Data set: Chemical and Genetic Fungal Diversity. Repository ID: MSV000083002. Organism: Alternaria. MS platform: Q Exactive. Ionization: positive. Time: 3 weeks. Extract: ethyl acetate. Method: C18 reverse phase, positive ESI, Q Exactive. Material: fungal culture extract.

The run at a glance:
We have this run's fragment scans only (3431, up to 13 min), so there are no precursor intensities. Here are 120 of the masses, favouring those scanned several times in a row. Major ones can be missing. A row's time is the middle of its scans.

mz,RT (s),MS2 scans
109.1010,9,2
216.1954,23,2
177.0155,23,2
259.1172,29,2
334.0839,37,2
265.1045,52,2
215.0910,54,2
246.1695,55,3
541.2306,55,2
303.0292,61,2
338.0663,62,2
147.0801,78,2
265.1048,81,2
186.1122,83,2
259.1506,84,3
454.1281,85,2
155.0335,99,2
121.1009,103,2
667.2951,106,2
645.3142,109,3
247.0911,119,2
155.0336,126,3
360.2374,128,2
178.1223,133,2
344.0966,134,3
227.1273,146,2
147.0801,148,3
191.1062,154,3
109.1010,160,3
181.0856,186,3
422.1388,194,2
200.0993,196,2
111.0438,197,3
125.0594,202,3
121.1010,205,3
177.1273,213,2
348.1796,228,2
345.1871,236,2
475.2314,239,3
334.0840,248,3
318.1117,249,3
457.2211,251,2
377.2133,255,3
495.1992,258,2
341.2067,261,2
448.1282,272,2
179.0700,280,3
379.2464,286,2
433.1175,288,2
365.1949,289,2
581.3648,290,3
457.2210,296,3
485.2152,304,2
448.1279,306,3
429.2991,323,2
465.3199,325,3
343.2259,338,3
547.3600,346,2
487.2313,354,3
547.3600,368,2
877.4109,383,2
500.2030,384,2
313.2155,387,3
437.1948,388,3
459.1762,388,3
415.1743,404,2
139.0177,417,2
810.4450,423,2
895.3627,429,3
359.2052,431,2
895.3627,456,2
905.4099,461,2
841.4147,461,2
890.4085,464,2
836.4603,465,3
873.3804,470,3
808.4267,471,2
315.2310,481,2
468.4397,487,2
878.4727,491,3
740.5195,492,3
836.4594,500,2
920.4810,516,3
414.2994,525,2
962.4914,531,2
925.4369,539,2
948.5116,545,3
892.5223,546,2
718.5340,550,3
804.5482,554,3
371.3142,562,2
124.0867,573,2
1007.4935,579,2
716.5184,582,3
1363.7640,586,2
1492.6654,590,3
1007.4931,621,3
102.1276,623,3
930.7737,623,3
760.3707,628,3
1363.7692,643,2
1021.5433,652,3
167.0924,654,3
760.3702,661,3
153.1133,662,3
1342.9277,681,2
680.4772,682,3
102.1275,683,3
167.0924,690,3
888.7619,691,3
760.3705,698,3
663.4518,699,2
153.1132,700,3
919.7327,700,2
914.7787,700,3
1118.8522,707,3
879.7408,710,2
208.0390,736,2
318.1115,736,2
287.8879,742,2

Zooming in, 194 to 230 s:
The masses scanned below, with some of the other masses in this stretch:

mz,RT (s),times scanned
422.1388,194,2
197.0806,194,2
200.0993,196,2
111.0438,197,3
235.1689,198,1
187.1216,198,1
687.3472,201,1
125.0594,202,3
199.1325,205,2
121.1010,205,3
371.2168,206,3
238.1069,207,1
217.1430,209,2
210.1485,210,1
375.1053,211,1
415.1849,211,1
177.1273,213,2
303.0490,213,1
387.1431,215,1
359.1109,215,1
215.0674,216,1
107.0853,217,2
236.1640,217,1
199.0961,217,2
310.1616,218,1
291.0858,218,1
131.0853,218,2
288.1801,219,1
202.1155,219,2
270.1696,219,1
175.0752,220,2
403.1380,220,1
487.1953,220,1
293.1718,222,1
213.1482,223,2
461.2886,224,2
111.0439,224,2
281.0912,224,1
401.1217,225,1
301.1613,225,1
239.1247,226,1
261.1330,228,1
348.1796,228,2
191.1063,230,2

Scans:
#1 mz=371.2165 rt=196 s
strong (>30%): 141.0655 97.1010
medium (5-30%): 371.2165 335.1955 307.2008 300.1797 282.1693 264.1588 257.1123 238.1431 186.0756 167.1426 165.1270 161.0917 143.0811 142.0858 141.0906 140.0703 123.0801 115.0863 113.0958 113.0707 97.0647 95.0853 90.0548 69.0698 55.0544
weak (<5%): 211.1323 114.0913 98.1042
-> Tentative composition C18H31N2O6+. Another ion of the same compound would help confirm this.
Peaks:
- m/z 55.0544 C4H7+
- m/z 69.0698 C5H9+
- m/z 90.0548 C3H8NO2+
- m/z 95.0853 C7H11+
- m/z 97.0647 C6H9O+
- m/z 97.1010 C7H13+
- m/z 113.0707 C5H9N2O+
- m/z 113.0958 C7H13O+
- m/z 114.0913 C6H12NO+
- m/z 115.0863 C5H11N2O+
- m/z 123.0801 C8H11O+
- m/z 140.0703 C7H10NO2+
- m/z 141.0655 C6H9N2O2+
- m/z 141.0906 C8H13O2+
- m/z 142.0858 C7H12NO2+
- m/z 143.0811 C6H11N2O2+
- m/z 161.0917 C6H13N2O3+
- m/z 165.1270 C11H17O+
- m/z 167.1426 C11H19O+
- m/z 186.0756 C8H12NO4+ (C10H19NO2 lost)
- m/z 211.1323 C12H19O3+ (C6H12N2O3 lost)
- m/z 238.1431 C13H20NO3+ (C5H11NO3 lost)
- m/z 257.1123 C11H17N2O5+ (C7H14O lost)
- m/z 264.1588 C15H22NO3+ (C3H9NO3 lost)
- m/z 282.1693 C15H24NO4+ (C3H7NO2 lost)
- m/z 300.1797 C15H26NO5+ (C3H5NO lost)
- m/z 307.2008 C17H27N2O3+ (CH2O2 + H2O lost)
- m/z 335.1955 C18H27N2O4+ (2 H2O lost)
- m/z 371.2165 C18H31N2O6+ precursor

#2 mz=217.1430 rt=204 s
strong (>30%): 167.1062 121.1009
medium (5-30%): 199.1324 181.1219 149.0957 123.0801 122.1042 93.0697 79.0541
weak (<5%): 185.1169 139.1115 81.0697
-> Likely formula C11H20O4 ([M+H]+, ion C11H21O4+).
Peaks:
- m/z 79.0541 C6H7+
- m/z 81.0697 C6H9+ (C5H12O4 lost)
- m/z 93.0697 C7H9+
- m/z 123.0801 C8H11O+
- m/z 139.1115 C9H15O+ (C2H6O3 lost)
- m/z 149.0957 C10H13O+
- m/z 167.1062 C10H15O2+
- m/z 181.1219 C11H17O2+ (2 H2O lost)
- m/z 185.1169 C10H17O3+ (CH4O lost)
- m/z 199.1324 C11H19O3+ (H2O lost)

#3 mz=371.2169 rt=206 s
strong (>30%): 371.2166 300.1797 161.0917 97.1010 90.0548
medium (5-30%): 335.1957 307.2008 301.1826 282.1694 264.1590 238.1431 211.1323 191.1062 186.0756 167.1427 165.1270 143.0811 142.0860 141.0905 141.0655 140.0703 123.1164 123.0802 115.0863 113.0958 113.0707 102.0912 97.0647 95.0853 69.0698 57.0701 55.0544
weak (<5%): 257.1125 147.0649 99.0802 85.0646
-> Level 4: C18H30N2O6 | [M+H]+.
Peaks:
- m/z 55.0544 C4H7+
- m/z 57.0701 C4H9+
- m/z 69.0698 C5H9+
- m/z 85.0646 C5H9O+
- m/z 90.0548 C3H8NO2+
- m/z 95.0853 C7H11+
- m/z 97.0647 C6H9O+
- m/z 97.1010 C7H13+
- m/z 99.0802 C6H11O+
- m/z 102.0912 C5H12NO+
- m/z 113.0707 C5H9N2O+
- m/z 113.0958 C7H13O+
- m/z 115.0863 C5H11N2O+
- m/z 123.0802 C8H11O+
- m/z 123.1164 C9H15+
- m/z 140.0703 C7H10NO2+
- m/z 141.0655 C6H9N2O2+
- m/z 141.0905 C8H13O2+
- m/z 142.0860 C7H12NO2+
- m/z 143.0811 C6H11N2O2+
- m/z 147.0649 C6H11O4+
- m/z 161.0917 C6H13N2O3+
- m/z 165.1270 C11H17O+
- m/z 167.1427 C11H19O+
- m/z 186.0756 C8H12NO4+ (C10H19NO2 lost)
- m/z 191.1062 C12H15O2+ (C6H16N2O4 lost)
- m/z 211.1323 C12H19O3+ (C6H12N2O3 lost)
- m/z 238.1431 C13H20NO3+ (C5H11NO3 lost)
- m/z 257.1125 C11H17N2O5+ (C7H14O lost)
- m/z 264.1590 C15H22NO3+ (C3H9NO3 lost)
- m/z 282.1694 C15H24NO4+ (C3H7NO2 lost)
- m/z 300.1797 C15H26NO5+ (C3H5NO lost)
- m/z 307.2008 C17H27N2O3+ (CH2O2 + H2O lost)
- m/z 335.1957 C18H27N2O4+ (2 H2O lost)
- m/z 371.2166 C18H31N2O6+ precursor

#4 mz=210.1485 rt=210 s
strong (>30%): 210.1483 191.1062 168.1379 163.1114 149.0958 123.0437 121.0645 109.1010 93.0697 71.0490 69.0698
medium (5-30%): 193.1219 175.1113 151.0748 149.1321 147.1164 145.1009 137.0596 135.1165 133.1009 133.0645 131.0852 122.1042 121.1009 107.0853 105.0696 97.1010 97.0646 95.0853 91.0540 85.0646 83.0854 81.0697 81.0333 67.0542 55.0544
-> The ion is C12H20NO2+.
Peaks:
- m/z 55.0544 C4H7+ (C8H13NO2 lost)
- m/z 67.0542 C5H7+ (C7H13NO2 lost)
- m/z 69.0698 C5H9+ (C7H11NO2 lost)
- m/z 71.0490 C4H7O+ (C8H13NO lost)
- m/z 81.0333 C5H5O+ (C7H15NO lost)
- m/z 81.0697 C6H9+ (C6H11NO2 lost)
- m/z 83.0854 C6H11+ (C6H9NO2 lost)
- m/z 85.0646 C5H9O+ (C7H11NO lost)
- m/z 91.0540 C7H7+ (C5H13NO2 lost)
- m/z 93.0697 C7H9+ (C5H11NO2 lost)
- m/z 95.0853 C7H11+ (C5H9NO2 lost)
- m/z 97.0646 C6H9O+ (C6H11NO lost)
- m/z 97.1010 C7H13+ (C5H7NO2 lost)
- m/z 105.0696 C8H9+ (C4H11NO2 lost)
- m/z 107.0853 C8H11+ (C4H9NO2 lost)
- m/z 109.1010 C8H13+ (C4H7NO2 lost)
- m/z 121.0645 C8H9O+ (C4H11NO lost)
- m/z 123.0437 C7H7O2+ (C5H13N lost)
- m/z 131.0852 C10H11+
- m/z 133.0645 C9H9O+
- m/z 133.1009 C10H13+ (C2H7NO2 lost)
- m/z 135.1165 C10H15+ (C2H5NO2 lost)
- m/z 137.0596 C8H9O2+ (C4H11N lost)
- m/z 145.1009 C11H13+
- m/z 147.1164 C11H15+ (CH5NO2 lost)
- m/z 149.0958 C10H13O+ (C2H7NO lost)
- m/z 149.1321 C11H17+ (CH3NO2 lost)
- m/z 151.0748 C9H11O2+ (C3H9N lost)
- m/z 163.1114 C11H15O+ (CH5NO lost)
- m/z 168.1379 C10H18NO+ (C2H2O lost)
- m/z 175.1113 C12H15O+ (H2O + NH3 lost)
- m/z 193.1219 C12H17O2+ (NH3 lost)
- m/z 210.1483 C12H20NO2+ precursor

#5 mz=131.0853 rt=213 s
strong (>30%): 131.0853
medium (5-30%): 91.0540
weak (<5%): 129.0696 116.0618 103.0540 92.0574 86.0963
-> Formula only (level 4): ion C10H11+; adduct uncertain.
Peaks:
- m/z 91.0540 C7H7+ (C3H4 lost)
- m/z 103.0540 C8H7+ (C2H4 lost)
- m/z 116.0618 C9H8+•
- m/z 131.0853 C10H11+ precursor

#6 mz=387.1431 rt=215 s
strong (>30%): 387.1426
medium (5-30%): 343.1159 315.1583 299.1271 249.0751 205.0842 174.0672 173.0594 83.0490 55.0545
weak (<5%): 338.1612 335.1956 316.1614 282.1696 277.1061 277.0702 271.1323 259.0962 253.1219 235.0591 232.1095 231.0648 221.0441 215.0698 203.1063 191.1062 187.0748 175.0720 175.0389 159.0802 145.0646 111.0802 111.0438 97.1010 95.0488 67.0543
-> Likely formula C21H22O7 ([M+H]+, ion C21H23O7+).
Peaks:
- m/z 55.0545 C4H7+
- m/z 67.0543 C5H7+
- m/z 83.0490 C5H7O+
- m/z 95.0488 C6H7O+
- m/z 97.1010 C7H13+
- m/z 111.0438 C6H7O2+
- m/z 111.0802 C7H11O+
- m/z 145.0646 C10H9O+
- m/z 159.0802 C11H11O+
- m/z 173.0594 C11H9O2+
- m/z 174.0672 C11H10O2+•
- m/z 175.0389 C10H7O3+
- m/z 187.0748 C12H11O2+
- m/z 191.1062 C12H15O2+ (C9H8O5 lost)
- m/z 203.1063 C13H15O2+ (C8H8O5 lost)
- m/z 215.0698 C13H11O3+ (C8H12O4 lost)
- m/z 221.0441 C11H9O5+ (C10H14O2 lost)
- m/z 231.0648 C13H11O4+ (C8H12O3 lost)
- m/z 232.1095 C14H16O3+•
- m/z 235.0591 C12H11O5+ (C9H12O2 lost)
- m/z 249.0751 C13H13O5+ (C8H10O2 lost)
- m/z 253.1219 C17H17O2+ (C4H6O5 lost)
- m/z 259.0962 C15H15O4+ (C6H8O3 lost)
- m/z 271.1323 C17H19O3+ (C4H4O4 lost)
- m/z 277.0702 C14H13O6+ (C7H10O lost)
- m/z 277.1061 C15H17O5+ (C6H6O2 lost)
- m/z 299.1271 C18H19O4+ (C3H4O3 lost)
- m/z 315.1583 C19H23O4+ (C2O3 lost)
- m/z 343.1159 C19H19O6+ (C2H4O lost)
- m/z 387.1426 C21H23O7+ precursor

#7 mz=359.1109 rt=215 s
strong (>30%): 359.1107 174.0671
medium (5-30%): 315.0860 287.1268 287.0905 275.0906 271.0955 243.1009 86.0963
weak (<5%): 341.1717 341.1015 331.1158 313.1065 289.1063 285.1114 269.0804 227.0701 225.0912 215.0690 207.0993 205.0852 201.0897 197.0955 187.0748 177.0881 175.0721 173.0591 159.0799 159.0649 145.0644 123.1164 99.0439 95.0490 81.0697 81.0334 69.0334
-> Level 4: C19H19O7+.
Peaks:
- m/z 69.0334 C4H5O+
- m/z 81.0334 C5H5O+
- m/z 81.0697 C6H9+
- m/z 95.0490 C6H7O+
- m/z 99.0439 C5H7O2+
- m/z 145.0644 C10H9O+
- m/z 159.0649 C7H11O4+
- m/z 159.0799 C11H11O+
- m/z 173.0591 C11H9O2+ (C8H10O5 lost)
- m/z 174.0671 C11H10O2+•
- m/z 187.0748 C12H11O2+ (C7H8O5 lost)
- m/z 197.0955 C14H13O+ (C5H6O6 lost)
- m/z 201.0897 C13H13O2+ (C6H6O5 lost)
- m/z 205.0852 C12H13O3+ (C7H6O4 lost)
- m/z 215.0690 C13H11O3+ (C6H8O4 lost)
- m/z 225.0912 C15H13O2+ (C4H6O5 lost)
- m/z 227.0701 C14H11O3+ (C5H8O4 lost)
- m/z 243.1009 C15H15O3+ (C4H4O4 lost)
- m/z 269.0804 C16H13O4+ (C3H6O3 lost)
- m/z 271.0955 C16H15O4+ (C3H4O3 lost)
- m/z 275.0906 C15H15O5+ (C4H4O2 lost)
- m/z 285.1114 C17H17O4+ (C2H2O3 lost)
- m/z 287.0905 C16H15O5+ (C3H4O2 lost)
- m/z 287.1268 C17H19O4+ (C2O3 lost)
- m/z 289.1063 C16H17O5+ (C3H2O2 lost)
- m/z 313.1065 C18H17O5+ (CH2O2 lost)
- m/z 315.0860 C17H15O6+ (C2H4O lost)
- m/z 331.1158 C18H19O6+ (CO lost)
- m/z 341.1015 C19H17O6+ (H2O lost)
- m/z 359.1107 C19H19O7+ precursor

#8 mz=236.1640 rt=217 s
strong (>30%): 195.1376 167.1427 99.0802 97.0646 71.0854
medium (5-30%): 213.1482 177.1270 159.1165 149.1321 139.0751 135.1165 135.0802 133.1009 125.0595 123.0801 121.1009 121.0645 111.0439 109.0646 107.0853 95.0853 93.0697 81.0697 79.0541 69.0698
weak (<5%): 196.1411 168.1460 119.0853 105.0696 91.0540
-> The ion is C14H22NO2+. Another ion of the same compound would help confirm this.
Peaks:
- m/z 69.0698 C5H9+ (C9H13NO2 lost)
- m/z 71.0854 C5H11+ (C9H11NO2 lost)
- m/z 79.0541 C6H7+ (C8H15NO2 lost)
- m/z 81.0697 C6H9+ (C8H13NO2 lost)
- m/z 91.0540 C7H7+ (C7H15NO2 lost)
- m/z 93.0697 C7H9+ (C7H13NO2 lost)
- m/z 95.0853 C7H11+ (C7H11NO2 lost)
- m/z 97.0646 C6H9O+ (C8H13NO lost)
- m/z 99.0802 C6H11O+ (C8H11NO lost)
- m/z 105.0696 C8H9+ (C6H13NO2 lost)
- m/z 107.0853 C8H11+ (C6H11NO2 lost)
- m/z 109.0646 C7H9O+ (C7H13NO lost)
- m/z 111.0439 C6H7O2+ (C8H15N lost)
- m/z 119.0853 C9H11+ (C5H11NO2 lost)
- m/z 121.0645 C8H9O+ (C6H13NO lost)
- m/z 123.0801 C8H11O+ (C6H11NO lost)
- m/z 125.0595 C7H9O2+ (C7H13N lost)
- m/z 133.1009 C10H13+ (C4H9NO2 lost)
- m/z 135.0802 C9H11O+ (C5H11NO lost)
- m/z 135.1165 C10H15+ (C4H7NO2 lost)
- m/z 139.0751 C8H11O2+ (C6H11N lost)
- m/z 149.1321 C11H17+ (C3H5NO2 lost)
- m/z 159.1165 C12H15+ (C2H7NO2 lost)
- m/z 167.1427 C11H19O+ (C3H3NO lost)
- m/z 177.1270 C12H17O+ (C2H5NO lost)
- m/z 195.1376 C12H19O2+ (C2H3N lost)

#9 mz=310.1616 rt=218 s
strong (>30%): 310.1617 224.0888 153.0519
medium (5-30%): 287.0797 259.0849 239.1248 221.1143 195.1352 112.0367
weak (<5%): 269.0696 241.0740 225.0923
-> Likely formula C14H25NO5 ([M+Na]+, ion C14H25NNaO5+). Likely class: Carboxylic acids and derivatives.
Peaks:
- m/z 112.0367 C3H7NNaO2+ (C11H18O3 lost)
- m/z 153.0519 C6H10NaO3+ (C8H15NO2 lost)
- m/z 195.1352 C10H20NaO2+ (C4H5NO3 lost)
- m/z 221.1143 C11H18NaO3+ (C3H7NO2 lost)
- m/z 224.0888 C9H15NNaO4+ (C5H10O lost)
- m/z 239.1248 C11H20NaO4+ (C3H5NO lost)
- m/z 310.1617 C14H25NNaO5+ precursor

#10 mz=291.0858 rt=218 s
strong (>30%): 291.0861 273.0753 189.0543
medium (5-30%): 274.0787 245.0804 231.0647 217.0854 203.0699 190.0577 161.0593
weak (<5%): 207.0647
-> Likely formula C15H14O6 ([M+H]+, ion C15H15O6+).
Peaks:
- m/z 161.0593 C10H9O2+ (C5H6O4 lost)
- m/z 189.0543 C11H9O3+ (C4H6O3 lost)
- m/z 203.0699 C12H11O3+ (C3H4O3 lost)
- m/z 207.0647 C11H11O4+ (C4H4O2 lost)
- m/z 217.0854 C13H13O3+ (C2H2O3 lost)
- m/z 231.0647 C13H11O4+ (C2H4O2 lost)
- m/z 245.0804 C14H13O4+ (CH2O2 lost)
- m/z 273.0753 C15H13O5+ (H2O lost)
- m/z 291.0861 C15H15O6+ precursor

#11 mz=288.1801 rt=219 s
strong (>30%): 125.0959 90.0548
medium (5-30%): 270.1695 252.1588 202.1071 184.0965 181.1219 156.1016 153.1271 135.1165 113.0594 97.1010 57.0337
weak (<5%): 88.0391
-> Elutes with scan 9, and the two masses fit one molecule, C14H25NO5, as [M+Na]+ there and [M+H]+ here. That would make the ion C14H26NO5+.
Peaks:
- m/z 57.0337 C3H5O+
- m/z 88.0391 C3H6NO2+
- m/z 90.0548 C3H8NO2+ (C11H18O3 lost)
- m/z 97.1010 C7H13+ (C7H13NO5 lost)
- m/z 113.0594 C6H9O2+ (C8H17NO3 lost)
- m/z 125.0959 C8H13O+ (C6H13NO4 lost)
- m/z 135.1165 C10H15+ (C4H11NO5 lost)
- m/z 153.1271 C10H17O+ (C4H9NO4 lost)
- m/z 156.1016 C8H14NO2+ (C6H12O3 lost)
- m/z 181.1219 C11H17O2+ (C3H9NO3 lost)
- m/z 184.0965 C9H14NO3+ (C5H12O2 lost)
- m/z 202.1071 C9H16NO4+ (C5H10O lost)
- m/z 252.1588 C14H22NO3+ (2 H2O lost)
- m/z 270.1695 C14H24NO4+ (H2O lost)

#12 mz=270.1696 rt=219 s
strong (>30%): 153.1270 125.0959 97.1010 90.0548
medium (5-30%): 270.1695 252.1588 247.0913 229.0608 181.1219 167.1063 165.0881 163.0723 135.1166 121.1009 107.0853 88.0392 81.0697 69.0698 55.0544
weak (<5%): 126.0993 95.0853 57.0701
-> The ion is C14H24NO4+. Likely class: Carboxylic acids and derivatives.
Peaks:
- m/z 55.0544 C4H7+
- m/z 57.0701 C4H9+
- m/z 69.0698 C5H9+
- m/z 81.0697 C6H9+ (C8H15NO4 lost)
- m/z 88.0392 C3H6NO2+ (C11H18O2 lost)
- m/z 90.0548 C3H8NO2+ (C11H16O2 lost)
- m/z 95.0853 C7H11+ (C7H13NO4 lost)
- m/z 97.1010 C7H13+ (C7H11NO4 lost)
- m/z 107.0853 C8H11+ (C6H13NO4 lost)
- m/z 125.0959 C8H13O+ (C6H11NO3 lost)
- m/z 135.1166 C10H15+ (C4H9NO4 lost)
- m/z 153.1270 C10H17O+ (C4H7NO3 lost)
- m/z 167.1063 C10H15O2+ (C4H9NO2 lost)
- m/z 181.1219 C11H17O2+ (C3H7NO2 lost)
- m/z 252.1588 C14H22NO3+ (H2O lost)
- m/z 270.1695 C14H24NO4+ precursor

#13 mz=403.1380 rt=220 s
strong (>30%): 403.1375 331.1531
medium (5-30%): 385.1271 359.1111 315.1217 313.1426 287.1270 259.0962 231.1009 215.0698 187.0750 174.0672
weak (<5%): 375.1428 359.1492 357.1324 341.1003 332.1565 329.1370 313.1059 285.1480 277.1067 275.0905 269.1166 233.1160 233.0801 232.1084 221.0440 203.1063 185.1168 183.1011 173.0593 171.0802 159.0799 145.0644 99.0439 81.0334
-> Likely formula C21H22O8 ([M+H]+, ion C21H23O8+).
Peaks:
- m/z 81.0334 C5H5O+
- m/z 99.0439 C5H7O2+
- m/z 145.0644 C10H9O+
- m/z 159.0799 C11H11O+
- m/z 171.0802 C12H11O+
- m/z 173.0593 C11H9O2+
- m/z 174.0672 C11H10O2+•
- m/z 183.1011 C10H15O3+
- m/z 185.1168 C10H17O3+
- m/z 187.0750 C12H11O2+
- m/z 203.1063 C13H15O2+
- m/z 215.0698 C13H11O3+ (C8H12O5 lost)
- m/z 221.0440 C11H9O5+ (C10H14O3 lost)
- m/z 231.1009 C14H15O3+ (C7H8O5 lost)
- m/z 233.0801 C13H13O4+ (C8H10O4 lost)
- m/z 233.1160 C14H17O3+ (C7H6O5 lost)
- m/z 259.0962 C15H15O4+ (C6H8O4 lost)
- m/z 269.1166 C17H17O3+ (C4H6O5 lost)
- m/z 275.0905 C15H15O5+ (C6H8O3 lost)
- m/z 277.1067 C15H17O5+ (C6H6O3 lost)
- m/z 285.1480 C18H21O3+ (C3H2O5 lost)
- m/z 287.1270 C17H19O4+ (C4H4O4 lost)
- m/z 313.1059 C18H17O5+ (C3H6O3 lost)
- m/z 313.1426 C19H21O4+ (C2H2O4 lost)
- m/z 315.1217 C18H19O5+ (C3H4O3 lost)
- m/z 329.1370 C19H21O5+ (C2H2O3 lost)
- m/z 331.1531 C19H23O5+ (C2O3 lost)
- m/z 341.1003 C19H17O6+ (C2H6O2 lost)
- m/z 357.1324 C20H21O6+ (CH2O2 lost)
- m/z 359.1111 C19H19O7+ (C2H4O lost)
- m/z 359.1492 C20H23O6+ (CO2 lost)
- m/z 375.1428 C20H23O7+ (CO lost)
- m/z 385.1271 C21H21O7+ (H2O lost)
- m/z 403.1375 C21H23O8+ precursor

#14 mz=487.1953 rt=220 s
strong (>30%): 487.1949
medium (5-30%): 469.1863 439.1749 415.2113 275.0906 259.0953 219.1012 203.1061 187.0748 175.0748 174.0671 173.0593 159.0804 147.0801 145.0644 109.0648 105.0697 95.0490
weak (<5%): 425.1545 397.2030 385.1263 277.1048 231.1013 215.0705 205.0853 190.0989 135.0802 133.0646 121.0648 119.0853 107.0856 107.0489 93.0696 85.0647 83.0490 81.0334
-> Tentative composition C26H31O9+.
Peaks:
- m/z 81.0334 C5H5O+
- m/z 83.0490 C5H7O+
- m/z 85.0647 C5H9O+
- m/z 93.0696 C7H9+
- m/z 95.0490 C6H7O+
- m/z 105.0697 C8H9+
- m/z 107.0489 C7H7O+
- m/z 107.0856 C8H11+
- m/z 109.0648 C7H9O+
- m/z 119.0853 C9H11+
- m/z 121.0648 C8H9O+
- m/z 133.0646 C9H9O+
- m/z 135.0802 C9H11O+
- m/z 145.0644 C10H9O+
- m/z 147.0801 C10H11O+
- m/z 159.0804 C11H11O+
- m/z 173.0593 C11H9O2+
- m/z 174.0671 C11H10O2+•
- m/z 175.0748 C11H11O2+
- m/z 187.0748 C12H11O2+
- m/z 190.0989 C12H14O2+•
- m/z 203.1061 C13H15O2+
- m/z 205.0853 C12H13O3+
- m/z 215.0705 C13H11O3+
- m/z 219.1012 C13H15O3+
- m/z 231.1013 C14H15O3+
- m/z 259.0953 C15H15O4+
- m/z 275.0906 C15H15O5+
- m/z 385.1263 C21H21O7+ (C5H10O2 lost)
- m/z 415.2113 C24H31O6+ (C2O3 lost)
- m/z 439.1749 C25H27O7+ (CH4O2 lost)
- m/z 469.1863 C26H29O8+ (H2O lost)
- m/z 487.1949 C26H31O9+ precursor

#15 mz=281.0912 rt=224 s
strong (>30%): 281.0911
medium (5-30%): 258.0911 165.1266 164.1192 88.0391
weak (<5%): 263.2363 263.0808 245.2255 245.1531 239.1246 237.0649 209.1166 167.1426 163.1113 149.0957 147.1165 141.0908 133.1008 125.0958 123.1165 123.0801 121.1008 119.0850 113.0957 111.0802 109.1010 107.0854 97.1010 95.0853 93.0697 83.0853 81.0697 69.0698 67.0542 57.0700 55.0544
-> Losses from the precursor: H2O to 263.0808. By mass alone: 149.0957 C10H13O+, 141.0908 C8H13O2+, 133.1008 C10H13+, 125.0958 C8H13O+, 123.0801 C8H11O+, 119.0850 C9H11+, 113.0957 C7H13O+, 111.0802 C7H11O+, 107.0854 C8H11+, 97.1010 C7H13+, 95.0853 C7H11+, 93.0697 C7H9+, 88.0391 C3H6NO2+, 83.0853 C6H11+, 81.0697 C6H9+, 69.0698 C5H9+, 67.0542 C5H7+, 57.0700 C4H9+, 55.0544 C4H7+.

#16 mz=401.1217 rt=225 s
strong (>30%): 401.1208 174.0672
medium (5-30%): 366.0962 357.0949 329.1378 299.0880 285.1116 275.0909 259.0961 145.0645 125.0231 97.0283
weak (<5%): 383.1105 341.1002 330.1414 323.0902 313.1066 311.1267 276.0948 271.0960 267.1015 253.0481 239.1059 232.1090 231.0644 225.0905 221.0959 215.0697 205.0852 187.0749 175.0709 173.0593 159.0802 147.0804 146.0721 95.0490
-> Likely formula C21H20O8 ([M+H]+, ion C21H21O8+).
Peaks:
- m/z 95.0490 C6H7O+
- m/z 97.0283 C5H5O2+
- m/z 125.0231 C6H5O3+
- m/z 145.0645 C10H9O+
- m/z 147.0804 C10H11O+
- m/z 159.0802 C11H11O+
- m/z 173.0593 C11H9O2+
- m/z 174.0672 C11H10O2+•
- m/z 187.0749 C12H11O2+
- m/z 205.0852 C12H13O3+ (C9H8O5 lost)
- m/z 215.0697 C13H11O3+ (C8H10O5 lost)
- m/z 221.0959 C16H13O+ (C5H8O7 lost)
- m/z 225.0905 C15H13O2+ (C6H8O6 lost)
- m/z 231.0644 C13H11O4+ (C8H10O4 lost)
- m/z 232.1090 C14H16O3+•
- m/z 239.1059 C16H15O2+ (C5H6O6 lost)
- m/z 253.0481 C15H9O4+ (C6H12O4 lost)
- m/z 259.0961 C15H15O4+ (C6H6O4 lost)
- m/z 267.1015 C17H15O3+ (C4H6O5 lost)
- m/z 271.0960 C16H15O4+ (C5H6O4 lost)
- m/z 275.0909 C15H15O5+ (C6H6O3 lost)
- m/z 285.1116 C17H17O4+ (C4H4O4 lost)
- m/z 311.1267 C19H19O4+ (C2H2O4 lost)
- m/z 313.1066 C18H17O5+ (C3H4O3 lost)
- m/z 323.0902 C19H15O5+ (C2H6O3 lost)
- m/z 329.1378 C19H21O5+ (C2O3 lost)
- m/z 341.1002 C19H17O6+ (C2H4O2 lost)
- m/z 357.0949 C19H17O7+ (C2H4O lost)
- m/z 383.1105 C21H19O7+ (H2O lost)
- m/z 401.1208 C21H21O8+ precursor

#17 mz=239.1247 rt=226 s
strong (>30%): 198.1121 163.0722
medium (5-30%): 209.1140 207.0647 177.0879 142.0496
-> The ion is C11H20NaO4+. Another ion of the same compound would help confirm this.
Peaks:
- m/z 163.0722 C8H12NaO2+ (C3H8O2 lost)
- m/z 177.0879 C9H14NaO2+ (C2H6O2 lost)
- m/z 209.1140 C10H18NaO3+ (CH2O lost)

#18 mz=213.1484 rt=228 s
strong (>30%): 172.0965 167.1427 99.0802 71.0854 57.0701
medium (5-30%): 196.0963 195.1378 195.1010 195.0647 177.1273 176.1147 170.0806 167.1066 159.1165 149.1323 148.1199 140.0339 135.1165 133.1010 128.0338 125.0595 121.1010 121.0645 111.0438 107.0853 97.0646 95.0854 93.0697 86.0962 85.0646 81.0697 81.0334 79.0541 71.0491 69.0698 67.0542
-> The ion is C12H21O3+.
Peaks:
- m/z 57.0701 C4H9+ (C8H12O3 lost)
- m/z 67.0542 C5H7+ (C7H14O3 lost)
- m/z 69.0698 C5H9+ (C7H12O3 lost)
- m/z 71.0491 C4H7O+ (C8H14O2 lost)
- m/z 71.0854 C5H11+ (C7H10O3 lost)
- m/z 79.0541 C6H7+ (C6H14O3 lost)
- m/z 81.0334 C5H5O+ (C7H16O2 lost)
- m/z 81.0697 C6H9+ (C6H12O3 lost)
- m/z 85.0646 C5H9O+ (C7H12O2 lost)
- m/z 93.0697 C7H9+ (C5H12O3 lost)
- m/z 95.0854 C7H11+ (C5H10O3 lost)
- m/z 97.0646 C6H9O+ (C6H12O2 lost)
- m/z 99.0802 C6H11O+ (C6H10O2 lost)
- m/z 107.0853 C8H11+ (C4H10O3 lost)
- m/z 111.0438 C6H7O2+ (C6H14O lost)
- m/z 125.0595 C7H9O2+ (C5H12O lost)
- m/z 133.1010 C10H13+
- m/z 135.1165 C10H15+ (C2H6O3 lost)
- m/z 149.1323 C11H17+ (CH2O2 + H2O lost)
- m/z 159.1165 C12H15+ (3 H2O lost)
- m/z 167.1066 C10H15O2+ (C2H6O lost)
- m/z 167.1427 C11H19O+ (CH2O2 lost)
- m/z 177.1273 C12H17O+ (2 H2O lost)
- m/z 195.1378 C12H19O2+ (H2O lost)

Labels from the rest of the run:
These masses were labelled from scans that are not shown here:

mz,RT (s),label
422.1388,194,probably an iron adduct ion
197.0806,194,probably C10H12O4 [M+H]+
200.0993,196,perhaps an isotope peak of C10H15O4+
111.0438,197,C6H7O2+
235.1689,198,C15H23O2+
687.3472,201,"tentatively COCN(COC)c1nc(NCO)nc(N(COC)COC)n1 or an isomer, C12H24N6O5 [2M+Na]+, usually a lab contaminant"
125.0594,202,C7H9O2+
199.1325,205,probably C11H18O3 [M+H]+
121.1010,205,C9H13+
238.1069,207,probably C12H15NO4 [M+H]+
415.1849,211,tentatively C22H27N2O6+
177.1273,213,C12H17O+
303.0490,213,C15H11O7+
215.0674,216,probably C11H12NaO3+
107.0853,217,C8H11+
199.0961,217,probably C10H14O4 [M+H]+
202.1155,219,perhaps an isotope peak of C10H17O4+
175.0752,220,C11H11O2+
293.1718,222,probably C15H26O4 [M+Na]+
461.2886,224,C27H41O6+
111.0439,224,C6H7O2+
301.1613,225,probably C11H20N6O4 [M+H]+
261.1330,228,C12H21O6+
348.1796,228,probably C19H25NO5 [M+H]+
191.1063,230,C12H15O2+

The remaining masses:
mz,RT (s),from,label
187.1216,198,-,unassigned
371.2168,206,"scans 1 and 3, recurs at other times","probably C18H30N2O6 [M+H]+ (perhaps background, or a peak's tail)"
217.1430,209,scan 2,probably C11H20O4 [M+H]+
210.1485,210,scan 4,C12H20NO2+
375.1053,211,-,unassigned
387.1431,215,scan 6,probably C21H22O7 [M+H]+
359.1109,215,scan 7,C19H19O7+
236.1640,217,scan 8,probably C14H22NO2+
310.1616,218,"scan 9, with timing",probably [M+Na]+ of the molecule that gives 288.1801 (C14H25NO5)
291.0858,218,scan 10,probably C15H14O6 [M+H]+
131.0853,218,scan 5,C10H11+
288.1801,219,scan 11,probably C14H25NO5 [M+H]+
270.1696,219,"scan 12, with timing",probably [M+H-H2O]+ of the molecule that gives 288.1801 (C14H25NO5)
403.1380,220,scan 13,probably C21H22O8 [M+H]+
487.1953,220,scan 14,tentatively C26H31O9+
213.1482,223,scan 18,C12H21O3+
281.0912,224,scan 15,unassigned
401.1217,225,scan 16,probably C21H20O8 [M+H]+
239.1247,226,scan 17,probably C11H20NaO4+

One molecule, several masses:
- At 219 s, 3 masses probably come from one molecule, C14H25NO5: 288.1801 [M+H]+, 310.1616 [M+Na]+ and 270.1696 [M+H-H2O]+.